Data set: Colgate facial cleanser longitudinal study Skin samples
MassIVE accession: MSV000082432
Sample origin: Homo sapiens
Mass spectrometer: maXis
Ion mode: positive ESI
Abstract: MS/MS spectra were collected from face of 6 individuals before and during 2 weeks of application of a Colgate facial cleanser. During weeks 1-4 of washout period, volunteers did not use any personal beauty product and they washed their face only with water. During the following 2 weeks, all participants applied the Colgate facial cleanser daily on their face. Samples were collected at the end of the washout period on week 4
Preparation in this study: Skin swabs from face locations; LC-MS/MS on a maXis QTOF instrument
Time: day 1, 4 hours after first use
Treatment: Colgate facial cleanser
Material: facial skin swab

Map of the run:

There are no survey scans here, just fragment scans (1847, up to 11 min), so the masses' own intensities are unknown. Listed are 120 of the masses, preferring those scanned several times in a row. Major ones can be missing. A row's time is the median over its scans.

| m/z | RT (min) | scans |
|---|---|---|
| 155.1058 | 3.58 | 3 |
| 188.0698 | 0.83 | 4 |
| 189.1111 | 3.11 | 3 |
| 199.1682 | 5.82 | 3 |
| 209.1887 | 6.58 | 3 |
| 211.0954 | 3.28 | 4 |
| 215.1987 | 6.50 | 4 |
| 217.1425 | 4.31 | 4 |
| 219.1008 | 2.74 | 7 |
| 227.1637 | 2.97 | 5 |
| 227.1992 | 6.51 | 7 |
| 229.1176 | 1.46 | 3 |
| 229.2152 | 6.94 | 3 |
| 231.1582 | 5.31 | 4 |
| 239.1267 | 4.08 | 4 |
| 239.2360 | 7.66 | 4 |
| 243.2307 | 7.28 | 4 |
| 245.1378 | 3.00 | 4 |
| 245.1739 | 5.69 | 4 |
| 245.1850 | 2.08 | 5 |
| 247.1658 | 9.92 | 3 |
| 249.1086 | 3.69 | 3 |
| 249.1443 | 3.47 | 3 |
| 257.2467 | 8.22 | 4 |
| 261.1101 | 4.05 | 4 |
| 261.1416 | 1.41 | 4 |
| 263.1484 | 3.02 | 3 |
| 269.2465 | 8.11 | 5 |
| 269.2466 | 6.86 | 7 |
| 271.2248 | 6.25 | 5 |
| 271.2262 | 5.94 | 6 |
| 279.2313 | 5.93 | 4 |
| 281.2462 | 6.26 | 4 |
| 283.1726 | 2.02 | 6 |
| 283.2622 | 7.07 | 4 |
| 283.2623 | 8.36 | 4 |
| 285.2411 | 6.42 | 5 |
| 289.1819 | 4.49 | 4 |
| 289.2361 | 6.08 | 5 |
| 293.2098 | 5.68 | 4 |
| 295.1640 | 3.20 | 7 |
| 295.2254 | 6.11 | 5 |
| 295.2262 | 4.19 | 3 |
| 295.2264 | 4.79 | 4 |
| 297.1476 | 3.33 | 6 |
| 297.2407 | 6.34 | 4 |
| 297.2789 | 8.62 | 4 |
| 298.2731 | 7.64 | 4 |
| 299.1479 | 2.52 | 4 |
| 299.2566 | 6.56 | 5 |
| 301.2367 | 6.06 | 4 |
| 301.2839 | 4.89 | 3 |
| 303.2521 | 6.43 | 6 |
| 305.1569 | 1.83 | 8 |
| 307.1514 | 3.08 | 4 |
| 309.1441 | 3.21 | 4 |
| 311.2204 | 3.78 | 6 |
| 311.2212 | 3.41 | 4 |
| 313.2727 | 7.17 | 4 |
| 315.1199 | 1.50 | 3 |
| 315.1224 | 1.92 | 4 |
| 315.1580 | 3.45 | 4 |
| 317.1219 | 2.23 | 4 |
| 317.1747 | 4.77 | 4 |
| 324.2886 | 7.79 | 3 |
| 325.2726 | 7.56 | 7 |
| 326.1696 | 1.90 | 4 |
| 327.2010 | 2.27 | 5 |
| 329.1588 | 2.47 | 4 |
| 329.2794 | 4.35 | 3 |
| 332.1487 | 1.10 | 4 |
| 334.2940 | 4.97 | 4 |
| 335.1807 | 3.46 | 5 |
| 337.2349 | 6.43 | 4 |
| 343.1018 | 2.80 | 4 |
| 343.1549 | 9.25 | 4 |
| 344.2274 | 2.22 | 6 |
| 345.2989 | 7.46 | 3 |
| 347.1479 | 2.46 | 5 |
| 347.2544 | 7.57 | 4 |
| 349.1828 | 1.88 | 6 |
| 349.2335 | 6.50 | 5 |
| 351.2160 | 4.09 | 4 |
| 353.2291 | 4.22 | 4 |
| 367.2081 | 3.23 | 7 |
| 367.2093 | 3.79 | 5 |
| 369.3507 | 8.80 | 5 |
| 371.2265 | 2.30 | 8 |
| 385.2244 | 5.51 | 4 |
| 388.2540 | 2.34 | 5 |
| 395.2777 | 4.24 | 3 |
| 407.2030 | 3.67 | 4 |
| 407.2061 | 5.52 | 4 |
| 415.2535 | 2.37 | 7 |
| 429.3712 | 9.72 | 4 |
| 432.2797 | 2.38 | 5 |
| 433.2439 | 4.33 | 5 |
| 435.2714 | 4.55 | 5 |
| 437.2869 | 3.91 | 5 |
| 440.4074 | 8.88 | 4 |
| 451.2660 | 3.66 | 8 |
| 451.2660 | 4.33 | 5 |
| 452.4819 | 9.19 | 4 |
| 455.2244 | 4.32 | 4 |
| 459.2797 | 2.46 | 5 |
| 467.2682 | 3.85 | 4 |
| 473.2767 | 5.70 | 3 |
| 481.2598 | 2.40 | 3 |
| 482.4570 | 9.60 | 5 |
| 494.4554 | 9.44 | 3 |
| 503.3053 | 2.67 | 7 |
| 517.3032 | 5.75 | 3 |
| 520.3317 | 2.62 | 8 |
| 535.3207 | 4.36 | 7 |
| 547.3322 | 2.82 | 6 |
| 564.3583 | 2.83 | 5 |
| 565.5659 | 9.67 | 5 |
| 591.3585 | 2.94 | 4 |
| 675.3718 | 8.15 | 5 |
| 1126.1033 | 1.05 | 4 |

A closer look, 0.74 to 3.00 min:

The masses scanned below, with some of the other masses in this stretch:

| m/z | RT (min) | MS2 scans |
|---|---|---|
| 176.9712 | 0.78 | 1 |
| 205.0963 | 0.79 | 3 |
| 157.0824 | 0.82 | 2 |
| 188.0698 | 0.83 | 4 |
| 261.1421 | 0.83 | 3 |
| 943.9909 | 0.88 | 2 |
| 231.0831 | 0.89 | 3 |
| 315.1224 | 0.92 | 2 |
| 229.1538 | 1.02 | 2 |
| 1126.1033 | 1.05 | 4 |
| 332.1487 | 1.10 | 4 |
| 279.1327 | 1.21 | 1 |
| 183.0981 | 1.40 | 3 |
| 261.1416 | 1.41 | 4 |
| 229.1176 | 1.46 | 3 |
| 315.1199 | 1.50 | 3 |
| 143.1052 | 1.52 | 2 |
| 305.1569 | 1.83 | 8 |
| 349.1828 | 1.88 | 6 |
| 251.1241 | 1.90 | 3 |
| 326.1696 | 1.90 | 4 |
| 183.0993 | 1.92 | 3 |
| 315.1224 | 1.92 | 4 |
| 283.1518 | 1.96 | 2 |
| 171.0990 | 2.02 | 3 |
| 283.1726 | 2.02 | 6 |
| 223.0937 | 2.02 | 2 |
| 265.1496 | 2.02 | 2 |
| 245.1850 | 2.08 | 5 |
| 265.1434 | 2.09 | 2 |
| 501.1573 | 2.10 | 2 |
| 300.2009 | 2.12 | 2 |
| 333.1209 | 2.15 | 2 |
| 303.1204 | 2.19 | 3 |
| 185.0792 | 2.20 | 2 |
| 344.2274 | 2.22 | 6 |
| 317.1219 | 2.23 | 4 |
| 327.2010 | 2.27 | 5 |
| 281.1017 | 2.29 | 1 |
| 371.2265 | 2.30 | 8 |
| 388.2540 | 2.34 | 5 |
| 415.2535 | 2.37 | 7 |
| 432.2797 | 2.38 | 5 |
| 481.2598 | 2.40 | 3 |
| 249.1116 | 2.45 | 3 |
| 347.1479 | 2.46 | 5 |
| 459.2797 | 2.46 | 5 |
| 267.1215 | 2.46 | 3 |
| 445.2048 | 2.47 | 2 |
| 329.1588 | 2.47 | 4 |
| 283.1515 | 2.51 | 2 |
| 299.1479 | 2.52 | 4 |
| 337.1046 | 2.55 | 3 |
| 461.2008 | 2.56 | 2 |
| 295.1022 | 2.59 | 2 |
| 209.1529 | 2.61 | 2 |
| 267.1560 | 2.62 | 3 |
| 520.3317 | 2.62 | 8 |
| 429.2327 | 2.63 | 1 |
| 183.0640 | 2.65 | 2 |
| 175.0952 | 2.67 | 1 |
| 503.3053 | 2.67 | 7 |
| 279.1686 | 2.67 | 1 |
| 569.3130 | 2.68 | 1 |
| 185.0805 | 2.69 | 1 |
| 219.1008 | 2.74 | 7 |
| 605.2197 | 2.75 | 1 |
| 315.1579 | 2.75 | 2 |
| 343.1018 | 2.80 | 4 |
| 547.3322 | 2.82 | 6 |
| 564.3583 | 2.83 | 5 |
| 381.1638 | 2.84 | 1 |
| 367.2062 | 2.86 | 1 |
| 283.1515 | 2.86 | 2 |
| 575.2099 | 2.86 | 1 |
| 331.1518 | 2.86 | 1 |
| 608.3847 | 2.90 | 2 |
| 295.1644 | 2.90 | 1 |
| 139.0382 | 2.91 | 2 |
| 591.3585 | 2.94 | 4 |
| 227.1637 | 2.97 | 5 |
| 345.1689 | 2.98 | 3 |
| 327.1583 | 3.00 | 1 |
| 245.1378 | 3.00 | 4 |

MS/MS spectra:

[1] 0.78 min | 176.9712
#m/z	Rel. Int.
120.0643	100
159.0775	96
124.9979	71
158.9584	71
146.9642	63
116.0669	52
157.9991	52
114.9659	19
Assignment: Tentative composition CH7O6P2+.

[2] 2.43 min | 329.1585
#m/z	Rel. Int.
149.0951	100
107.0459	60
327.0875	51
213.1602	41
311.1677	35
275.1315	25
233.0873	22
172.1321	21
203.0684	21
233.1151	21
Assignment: Tentative composition C16H25O7+. This scan alone may not settle the call. Much of the strong signal is not assigned to this ion.

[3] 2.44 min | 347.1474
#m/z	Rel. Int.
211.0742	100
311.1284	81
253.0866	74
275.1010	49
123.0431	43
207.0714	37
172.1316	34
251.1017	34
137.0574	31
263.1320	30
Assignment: Tentative composition C19H23O6+. This scan alone may not settle the call. Much of the strong signal is not assigned to this ion.

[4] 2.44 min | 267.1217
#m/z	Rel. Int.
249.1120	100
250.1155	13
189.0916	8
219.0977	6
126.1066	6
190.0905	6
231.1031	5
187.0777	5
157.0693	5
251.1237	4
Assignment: C14H19O5+; most likely C14H18O5 as [M+H]+. No structure assigned. This scan alone may not settle the call.
Peak formulas, by exact mass: 189.0916: C12H13O2+ (C2H6O3 lost); 249.1120: C14H17O4+ (H2O lost)

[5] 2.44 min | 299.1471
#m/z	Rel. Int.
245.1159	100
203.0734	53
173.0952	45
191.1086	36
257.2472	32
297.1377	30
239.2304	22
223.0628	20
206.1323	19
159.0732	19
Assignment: Losses from the precursor: 3 H2O to 245.1159.

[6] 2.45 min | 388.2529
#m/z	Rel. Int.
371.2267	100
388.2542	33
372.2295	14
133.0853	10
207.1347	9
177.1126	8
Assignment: [M+NH4]+ of C16H34O9, probably Octaethylene glycol, OCCOCCOCCOCCOCCOCCOCCOCCO. Likely class: Organooxygen compounds.
Peak formulas, by exact mass: 133.0853: C6H13O3+; 177.1126: C8H17O4+; 371.2267: C16H35O9+ (NH3 lost); 388.2542: C16H38NO9+ (precursor)
Ranked candidates for C16H34O9 [M+NH4]+: 89% Octaethylene glycol, OCCOCCOCCOCCOCCOCCOCCOCCO; 11% other

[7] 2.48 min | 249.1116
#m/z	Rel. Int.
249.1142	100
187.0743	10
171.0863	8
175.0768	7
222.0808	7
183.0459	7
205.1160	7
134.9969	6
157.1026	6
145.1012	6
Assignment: Fragments with one fitting formula: 145.1012 C11H13+.

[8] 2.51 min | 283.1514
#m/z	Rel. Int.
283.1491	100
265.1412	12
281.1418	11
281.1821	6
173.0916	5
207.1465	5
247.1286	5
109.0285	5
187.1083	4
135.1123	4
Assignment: Losses from the precursor: H2O to 265.1412, 2 H2O to 247.1286.

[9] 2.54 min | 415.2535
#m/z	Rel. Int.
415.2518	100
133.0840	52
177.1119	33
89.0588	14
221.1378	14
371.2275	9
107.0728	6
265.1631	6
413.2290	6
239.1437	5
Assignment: Tentatively Nonaethylene glycol, OCCOCCOCCOCCOCCOCCOCCOCCOCCO (C18H38O10, [M+H]+). This scan alone may not settle the call.
Peak formulas, by exact mass: 89.0588: C4H9O2+; 133.0840: C6H13O3+; 177.1119: C8H17O4+; 221.1378: C10H21O5+ (C8H18O5 lost); 265.1631: C12H25O6+ (C6H14O4 lost); 371.2275: C16H35O9+ (C2H4O lost); 415.2518: C18H39O10+ (precursor)
Ranked candidates for C18H38O10 [M+H]+: 56% Nonaethylene glycol, OCCOCCOCCOCCOCCOCCOCCOCCOCCO; 6% OCCOCCOCCOCCOCCOCC(O)CCC(CO)(CO)CO; 5% OCCOCCOCCOCC(COCCO)COCCOCCOCCO; 33% other

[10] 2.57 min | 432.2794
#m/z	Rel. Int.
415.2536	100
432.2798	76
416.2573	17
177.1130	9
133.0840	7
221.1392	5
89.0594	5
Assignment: Comes out with scan 9, and the two masses fit one molecule, C18H38O10, as [M+H]+ there and [M+NH4]+ here. [M+NH4]+ of C18H38O10, probably Nonaethylene glycol, OCCOCCOCCOCCOCCOCCOCCOCCOCCO. Likely class: Organooxygen compounds.
Peak formulas, by exact mass: 89.0594: C4H9O2+; 415.2536: C18H39O10+ (NH3 lost); 432.2798: C18H42NO10+ (precursor)
Ranked candidates for C18H38O10 [M+NH4]+: 86% Nonaethylene glycol, OCCOCCOCCOCCOCCOCCOCCOCCOCCO; 14% other

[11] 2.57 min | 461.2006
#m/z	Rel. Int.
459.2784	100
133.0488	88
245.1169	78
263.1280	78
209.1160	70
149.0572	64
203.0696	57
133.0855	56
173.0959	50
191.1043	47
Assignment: Ion formula C21H33O11+; adduct and structure open.
Peak formulas, by exact mass: 133.0488: C5H9O4+; 133.0855: C6H13O3+; 173.0959: C12H13O+; 191.1043: C12H15O2+; 203.0696: C12H11O3+; 209.1160: C12H17O3+; 245.1169: C15H17O3+; 263.1280: C15H19O4+ (C6H14O7 lost)

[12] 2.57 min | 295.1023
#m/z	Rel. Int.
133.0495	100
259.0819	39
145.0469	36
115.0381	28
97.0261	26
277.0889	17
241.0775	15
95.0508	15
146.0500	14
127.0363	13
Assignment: C11H19O9+; most likely C11H18O9 as [M+H]+. No structure assigned.
Peak formulas, by exact mass: 115.0381: C5H7O3+ (C6H12O6 lost); 133.0495: C5H9O4+ (C6H10O5 lost); 259.0819: C11H15O7+ (2 H2O lost); 277.0889: C11H17O8+ (H2O lost)

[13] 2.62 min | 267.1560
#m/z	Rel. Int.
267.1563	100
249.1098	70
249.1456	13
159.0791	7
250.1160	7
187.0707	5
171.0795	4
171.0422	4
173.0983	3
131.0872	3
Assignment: Ion formula C13H24NaO4+; adduct and structure open.

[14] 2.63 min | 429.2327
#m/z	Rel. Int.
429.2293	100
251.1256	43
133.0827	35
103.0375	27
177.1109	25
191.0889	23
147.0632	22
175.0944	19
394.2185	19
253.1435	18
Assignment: Ion formula C18H37O11+; adduct and structure open. This scan alone may not settle the call.

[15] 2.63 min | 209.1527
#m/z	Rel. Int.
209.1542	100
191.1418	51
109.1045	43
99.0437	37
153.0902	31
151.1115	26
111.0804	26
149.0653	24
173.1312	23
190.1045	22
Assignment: C13H21O2+; most likely C13H20O2 as [M+H]+. No structure assigned.
Peak formulas, by exact mass: 99.0437: C5H7O2+ (C8H14 lost); 111.0804: C7H11O+ (C6H10O lost); 151.1115: C10H15O+ (C3H6O lost); 153.0902: C9H13O2+ (C4H8 lost); 173.1312: C13H17+ (2 H2O lost); 191.1418: C13H19O+ (H2O lost); 209.1542: C13H21O2+ (precursor)
Ranked candidates for C13H20O2 [M+H]+: 38% CC(=O)C=CC12OC1(C)CCCC2(C)C; 7% 1,4,7-trimethyl-5-(2-oxopropyl)bicyclo[3.2.0]heptan-6-one, CC(=O)CC12C(=O)C(C)C1(C)CCC2C; 6% Nectriatone C, CC(=O)C=CC1(C)C(C)CCC(=O)C1C; 49% other

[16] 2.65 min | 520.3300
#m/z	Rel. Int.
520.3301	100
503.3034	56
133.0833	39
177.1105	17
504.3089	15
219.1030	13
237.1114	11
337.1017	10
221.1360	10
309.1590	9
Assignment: Ion formula C22H50NO12+; adduct and structure open. This scan alone may not settle the call.

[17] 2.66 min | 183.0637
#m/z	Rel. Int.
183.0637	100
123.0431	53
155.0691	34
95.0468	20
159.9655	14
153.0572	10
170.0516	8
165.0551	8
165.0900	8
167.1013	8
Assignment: Tentatively Syringaldehyde, COc1cc(C=O)cc(OC)c1O (C9H10O4, [M+H]+). Likely class: Phenols. This scan alone may not settle the call.
Peak formulas, by exact mass: 123.0431: C7H7O2+ (C2H4O2 lost); 155.0691: C8H11O3+ (CO lost); 165.0551: C9H9O3+ (H2O lost); 183.0637: C9H11O4+ (precursor)
Ranked candidates for C9H10O4 [M+H]+: 62% Syringaldehyde, COc1cc(C=O)cc(OC)c1O; 38% other

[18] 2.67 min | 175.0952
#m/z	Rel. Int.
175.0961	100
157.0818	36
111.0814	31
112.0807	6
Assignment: Ion formula C8H15O4+; adduct and structure open. This scan alone may not settle the call.

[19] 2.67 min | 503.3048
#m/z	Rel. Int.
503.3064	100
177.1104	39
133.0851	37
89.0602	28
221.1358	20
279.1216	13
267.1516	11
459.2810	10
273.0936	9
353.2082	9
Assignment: [M+H]+ of C22H46O12, probably undecaethylene glycol, OCCOCCOCCOCCOCCOCCOCCOCCOCCOCCOCCO.

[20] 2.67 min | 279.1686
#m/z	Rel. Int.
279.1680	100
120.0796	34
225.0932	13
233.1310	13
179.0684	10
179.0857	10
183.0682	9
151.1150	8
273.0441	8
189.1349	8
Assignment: Ion formula C15H23N2O3+; adduct and structure open. This scan alone may not settle the call.

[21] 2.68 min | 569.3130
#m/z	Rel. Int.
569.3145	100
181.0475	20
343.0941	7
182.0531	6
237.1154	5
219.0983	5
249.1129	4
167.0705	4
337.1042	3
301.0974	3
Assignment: Tentatively dodecaethylene glycol, OCCOCCOCCOCCOCCOCCOCCOCCOCCOCCOCCOCCO (C24H50O13, [M+Na]+). Another ion of the same compound would help confirm this.
Peak formulas, by exact mass: 167.0705: C9H11O3+; 249.1129: C14H17O4+; 569.3145: C24H50NaO13+ (precursor)

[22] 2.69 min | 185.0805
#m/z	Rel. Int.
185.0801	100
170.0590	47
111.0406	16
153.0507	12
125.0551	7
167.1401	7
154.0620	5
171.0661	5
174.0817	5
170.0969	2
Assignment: Ion formula C9H13O4+; adduct and structure open. This scan alone may not settle the call.

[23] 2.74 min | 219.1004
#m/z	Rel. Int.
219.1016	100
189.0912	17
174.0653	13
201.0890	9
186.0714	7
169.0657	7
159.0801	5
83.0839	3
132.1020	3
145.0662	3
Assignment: Ion formula C13H15O3+; adduct and structure open. This scan alone may not settle the call.
Peak formulas, by exact mass: 83.0839: C6H11+ (C7H4O3 lost); 159.0801: C11H11O+ (C2H4O2 lost); 189.0912: C12H13O2+ (CH2O lost); 201.0890: C13H13O2+ (H2O lost); 219.1016: C13H15O3+ (precursor)

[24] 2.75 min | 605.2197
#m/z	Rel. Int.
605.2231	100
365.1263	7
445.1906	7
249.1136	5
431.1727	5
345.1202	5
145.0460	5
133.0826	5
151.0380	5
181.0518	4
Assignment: [M+Na]+ of C28H38O13; a weak lead is Lyoniresinol 9'-glucoside, COc1cc(C2c3c(cc(OC)c(O)c3OC)CC(CO)C2COC2OC(CO)C(O)C(O)C2O)cc(OC)c1O or something close to it. This scan alone may not settle the call.
Peak formulas, by exact mass: 145.0460: C4H10NaO4+; 151.0380: C8H7O3+; 365.1263: C11H25O13+; 431.1727: C16H31O13+ (C12H7Na lost); 445.1906: C17H33O13+ (C11H5Na lost); 605.2231: C28H38NaO13+ (precursor)

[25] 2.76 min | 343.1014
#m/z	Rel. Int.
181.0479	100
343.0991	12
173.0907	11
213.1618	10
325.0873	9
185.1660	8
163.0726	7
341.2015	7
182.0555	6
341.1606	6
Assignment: C15H19O9+; most likely C15H18O9 as [M+H]+. No structure assigned. This scan alone may not settle the call.
Peak formulas, by exact mass: 181.0479: C9H9O4+ (C6H10O5 lost); 343.0991: C15H19O9+ (precursor)

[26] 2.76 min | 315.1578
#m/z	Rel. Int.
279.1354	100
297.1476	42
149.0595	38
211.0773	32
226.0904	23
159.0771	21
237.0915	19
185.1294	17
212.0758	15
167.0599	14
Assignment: Losses from the precursor: H2O to 297.1476, 2 H2O to 279.1354.

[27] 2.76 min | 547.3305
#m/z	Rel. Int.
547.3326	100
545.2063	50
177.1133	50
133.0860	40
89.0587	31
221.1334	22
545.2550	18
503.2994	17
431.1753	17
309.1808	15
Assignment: Ion formula C24H51O13+; adduct and structure open. This scan alone may not settle the call.

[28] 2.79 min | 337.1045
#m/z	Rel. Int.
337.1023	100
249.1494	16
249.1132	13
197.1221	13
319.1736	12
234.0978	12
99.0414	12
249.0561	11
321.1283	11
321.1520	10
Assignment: Tentative composition C18H18NaO5+. Another ion of the same compound would help confirm this.

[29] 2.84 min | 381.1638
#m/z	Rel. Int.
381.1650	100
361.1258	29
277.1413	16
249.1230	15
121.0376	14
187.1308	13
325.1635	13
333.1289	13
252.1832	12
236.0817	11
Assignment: Losses from the precursor: C5H8O4 to 249.1230.

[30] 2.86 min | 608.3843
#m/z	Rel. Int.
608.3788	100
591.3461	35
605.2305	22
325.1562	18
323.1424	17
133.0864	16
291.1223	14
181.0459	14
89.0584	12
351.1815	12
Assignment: Tentative composition C26H58NO14+.

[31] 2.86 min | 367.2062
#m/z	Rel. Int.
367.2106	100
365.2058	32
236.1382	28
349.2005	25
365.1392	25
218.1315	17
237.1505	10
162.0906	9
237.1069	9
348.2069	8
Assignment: Tentative composition C18H32NaO6+. This scan alone may not settle the call.

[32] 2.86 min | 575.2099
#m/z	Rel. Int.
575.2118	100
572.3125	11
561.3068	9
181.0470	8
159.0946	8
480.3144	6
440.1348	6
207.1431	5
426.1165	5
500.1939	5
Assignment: Tentative composition C27H36NaO12+. This scan alone may not settle the call.

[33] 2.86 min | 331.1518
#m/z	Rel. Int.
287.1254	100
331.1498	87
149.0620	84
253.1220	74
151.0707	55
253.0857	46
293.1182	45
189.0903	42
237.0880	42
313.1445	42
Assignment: Tentative composition C19H23O5+. Much of the strong signal is not assigned to this ion.

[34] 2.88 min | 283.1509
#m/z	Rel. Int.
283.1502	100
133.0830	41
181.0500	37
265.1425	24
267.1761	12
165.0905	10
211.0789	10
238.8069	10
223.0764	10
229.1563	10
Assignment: Tentative composition C15H23O5+. This scan alone may not settle the call.

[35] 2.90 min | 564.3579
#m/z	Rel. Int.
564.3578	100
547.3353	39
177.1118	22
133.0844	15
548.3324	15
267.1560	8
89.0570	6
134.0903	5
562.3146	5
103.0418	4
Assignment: Tentative composition C24H54NO13+.

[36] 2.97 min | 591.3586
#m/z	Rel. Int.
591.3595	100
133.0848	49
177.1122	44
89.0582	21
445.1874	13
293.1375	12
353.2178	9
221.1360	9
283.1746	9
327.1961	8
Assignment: [M+H]+ of C26H54O14, probably HO-PEG13-OH, OCCOCCOCCOCCOCCOCCOCCOCCOCCOCCOCCOCCOCCO. Likely class: Organooxygen compounds.
Peak formulas, by exact mass: 89.0582: C4H9O2+; 133.0848: C6H13O3+; 177.1122: C8H17O4+; 221.1360: C10H21O5+; 283.1746: C12H27O7+; 293.1375: C16H21O5+; 353.2178: C16H33O8+; 591.3595: C26H55O14+ (precursor)
Ranked candidates for C26H54O14 [M+H]+: 86% HO-PEG13-OH, OCCOCCOCCOCCOCCOCCOCCOCCOCCOCCOCCOCCOCCO; 14% other

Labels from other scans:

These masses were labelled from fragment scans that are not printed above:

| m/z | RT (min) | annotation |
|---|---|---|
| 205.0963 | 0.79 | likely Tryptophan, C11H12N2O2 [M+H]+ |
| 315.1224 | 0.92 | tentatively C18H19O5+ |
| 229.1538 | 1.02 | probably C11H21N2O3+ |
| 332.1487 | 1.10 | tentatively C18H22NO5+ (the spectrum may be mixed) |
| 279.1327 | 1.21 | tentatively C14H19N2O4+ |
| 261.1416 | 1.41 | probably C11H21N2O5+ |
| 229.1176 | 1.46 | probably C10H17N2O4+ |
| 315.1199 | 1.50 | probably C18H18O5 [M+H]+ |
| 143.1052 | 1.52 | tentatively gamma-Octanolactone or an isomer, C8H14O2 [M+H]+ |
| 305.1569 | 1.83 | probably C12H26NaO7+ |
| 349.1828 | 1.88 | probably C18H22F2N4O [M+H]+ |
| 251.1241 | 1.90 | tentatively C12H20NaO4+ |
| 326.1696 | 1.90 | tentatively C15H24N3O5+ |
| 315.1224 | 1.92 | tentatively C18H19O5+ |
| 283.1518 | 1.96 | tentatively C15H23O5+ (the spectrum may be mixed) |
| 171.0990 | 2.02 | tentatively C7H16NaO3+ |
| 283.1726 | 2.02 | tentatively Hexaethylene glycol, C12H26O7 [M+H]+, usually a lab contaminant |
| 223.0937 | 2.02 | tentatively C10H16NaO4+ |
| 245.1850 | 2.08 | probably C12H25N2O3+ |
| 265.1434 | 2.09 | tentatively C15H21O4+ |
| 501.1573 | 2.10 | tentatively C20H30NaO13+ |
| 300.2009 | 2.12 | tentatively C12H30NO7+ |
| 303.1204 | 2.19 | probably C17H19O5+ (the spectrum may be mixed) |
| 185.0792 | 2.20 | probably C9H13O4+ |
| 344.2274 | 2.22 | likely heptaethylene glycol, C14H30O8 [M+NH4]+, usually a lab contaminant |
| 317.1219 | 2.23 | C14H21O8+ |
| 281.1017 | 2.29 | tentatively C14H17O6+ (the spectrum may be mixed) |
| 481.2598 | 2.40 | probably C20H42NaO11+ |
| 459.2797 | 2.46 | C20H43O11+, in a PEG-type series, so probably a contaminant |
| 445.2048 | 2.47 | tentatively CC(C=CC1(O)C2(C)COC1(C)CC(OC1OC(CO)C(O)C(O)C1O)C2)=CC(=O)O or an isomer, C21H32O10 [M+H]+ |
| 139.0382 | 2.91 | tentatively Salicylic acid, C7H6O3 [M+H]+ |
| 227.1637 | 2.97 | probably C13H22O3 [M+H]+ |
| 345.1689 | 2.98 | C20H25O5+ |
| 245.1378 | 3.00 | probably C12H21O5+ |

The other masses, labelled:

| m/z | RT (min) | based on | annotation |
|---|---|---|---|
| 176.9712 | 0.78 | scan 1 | tentatively CH7O6P2+ |
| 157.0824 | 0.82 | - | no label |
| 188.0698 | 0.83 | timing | probably [M+H-NH3]+ of the molecule that gives 205.0963 (likely Tryptophan) |
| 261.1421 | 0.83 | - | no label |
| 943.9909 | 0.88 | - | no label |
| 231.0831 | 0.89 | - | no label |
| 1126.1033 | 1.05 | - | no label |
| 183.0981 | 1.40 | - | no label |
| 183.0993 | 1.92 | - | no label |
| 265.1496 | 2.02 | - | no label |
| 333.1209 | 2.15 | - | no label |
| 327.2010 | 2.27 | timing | probably [M+H]+ of the molecule that gives 344.2274 (likely heptaethylene glycol), usually a lab contaminant |
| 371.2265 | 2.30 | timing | probably [M+H]+ of the molecule that gives 388.2540 (likely Octaethylene glycol), usually a lab contaminant |
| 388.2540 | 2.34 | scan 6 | likely Octaethylene glycol, C16H34O9 [M+NH4]+, usually a lab contaminant |
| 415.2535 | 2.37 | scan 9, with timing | probably [M+H]+ of the molecule that gives 432.2797 (likely Nonaethylene glycol), usually a lab contaminant |
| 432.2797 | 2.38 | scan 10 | likely Nonaethylene glycol, C18H38O10 [M+NH4]+, usually a lab contaminant |
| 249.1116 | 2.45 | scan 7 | no label |
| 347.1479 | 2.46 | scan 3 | tentatively C19H23O6+ (the spectrum may be mixed) |
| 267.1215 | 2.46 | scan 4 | probably C14H18O5 [M+H]+ |
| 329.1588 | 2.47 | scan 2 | tentatively C16H25O7+ (the spectrum may be mixed) |
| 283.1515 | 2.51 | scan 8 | no label |
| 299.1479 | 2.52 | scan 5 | no label |
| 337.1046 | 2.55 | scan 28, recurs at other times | tentatively C18H18NaO5+ (perhaps background, or a peak's tail) |
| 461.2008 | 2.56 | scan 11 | C21H33O11+ |
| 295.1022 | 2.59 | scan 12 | probably C11H18O9 [M+H]+ |
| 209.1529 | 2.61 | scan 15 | probably C13H20O2 [M+H]+ |
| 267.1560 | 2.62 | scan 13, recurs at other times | probably C13H24NaO4+ (perhaps background, or a peak's tail) |
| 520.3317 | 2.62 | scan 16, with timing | probably [M+NH4]+ of the molecule that gives 503.3053 (likely undecaethylene glycol), usually a lab contaminant |
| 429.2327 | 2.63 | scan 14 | probably C18H37O11+ |
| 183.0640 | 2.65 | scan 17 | tentatively Syringaldehyde, C9H10O4 [M+H]+ |
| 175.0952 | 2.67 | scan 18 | probably C8H15O4+ |
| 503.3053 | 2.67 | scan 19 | likely undecaethylene glycol, C22H46O12 [M+H]+, usually a lab contaminant |
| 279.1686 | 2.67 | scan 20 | probably C15H23N2O3+ |
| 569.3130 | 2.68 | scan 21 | tentatively dodecaethylene glycol, C24H50O13 [M+Na]+, usually a lab contaminant |
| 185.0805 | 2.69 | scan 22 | probably C9H13O4+ |
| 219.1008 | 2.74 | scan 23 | probably C13H15O3+ |
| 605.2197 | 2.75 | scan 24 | tentatively Lyoniresinol 9'-glucoside or an isomer, C28H38O13 [M+Na]+ |
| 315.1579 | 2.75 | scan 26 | no label |
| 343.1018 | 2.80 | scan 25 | probably C15H18O9 [M+H]+ |
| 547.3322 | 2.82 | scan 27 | probably C24H51O13+, in a PEG-type series, so probably a contaminant |
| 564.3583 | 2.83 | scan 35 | tentatively C24H54NO13+, in a PEG-type series, so probably a contaminant |
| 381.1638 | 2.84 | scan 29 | no label |
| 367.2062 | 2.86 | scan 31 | tentatively C18H32NaO6+ |
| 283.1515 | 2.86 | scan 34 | tentatively C15H23O5+ |
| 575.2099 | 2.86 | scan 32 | tentatively C27H36NaO12+ |
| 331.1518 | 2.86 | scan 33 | tentatively C19H23O5+ (the spectrum may be mixed) |
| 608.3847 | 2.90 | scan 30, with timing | probably [M+NH4]+ of the molecule that gives 591.3585 (likely HO-PEG13-OH), usually a lab contaminant |
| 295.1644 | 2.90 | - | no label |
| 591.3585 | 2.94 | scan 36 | likely HO-PEG13-OH, C26H54O14 [M+H]+, usually a lab contaminant |
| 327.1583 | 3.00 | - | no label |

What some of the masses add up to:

- At 0.79 min, 2 masses probably come from one molecule, likely Tryptophan (C11H12N2O2): 205.0963 [M+H]+ and 188.0698 [M+H-NH3]+.
- At 2.22 min, 2 masses probably come from one molecule, likely heptaethylene glycol (C14H30O8), usually a lab contaminant: 344.2274 [M+NH4]+ and 327.2010 [M+H]+.
- At 2.34 min, 2 masses probably come from one molecule, likely Octaethylene glycol (C16H34O9), usually a lab contaminant: 388.2540 [M+NH4]+ and 371.2265 [M+H]+.
- At 2.38 min, 2 masses probably come from one molecule, likely Nonaethylene glycol (C18H38O10), usually a lab contaminant: 432.2797 [M+NH4]+ and 415.2535 [M+H]+.
- At 2.67 min, 2 masses probably come from one molecule, likely undecaethylene glycol (C22H46O12), usually a lab contaminant: 503.3053 [M+H]+ and 520.3317 [M+NH4]+.
- At 2.94 min, 2 masses probably come from one molecule, likely HO-PEG13-OH (C26H54O14), usually a lab contaminant: 591.3585 [M+H]+ and 608.3847 [M+NH4]+.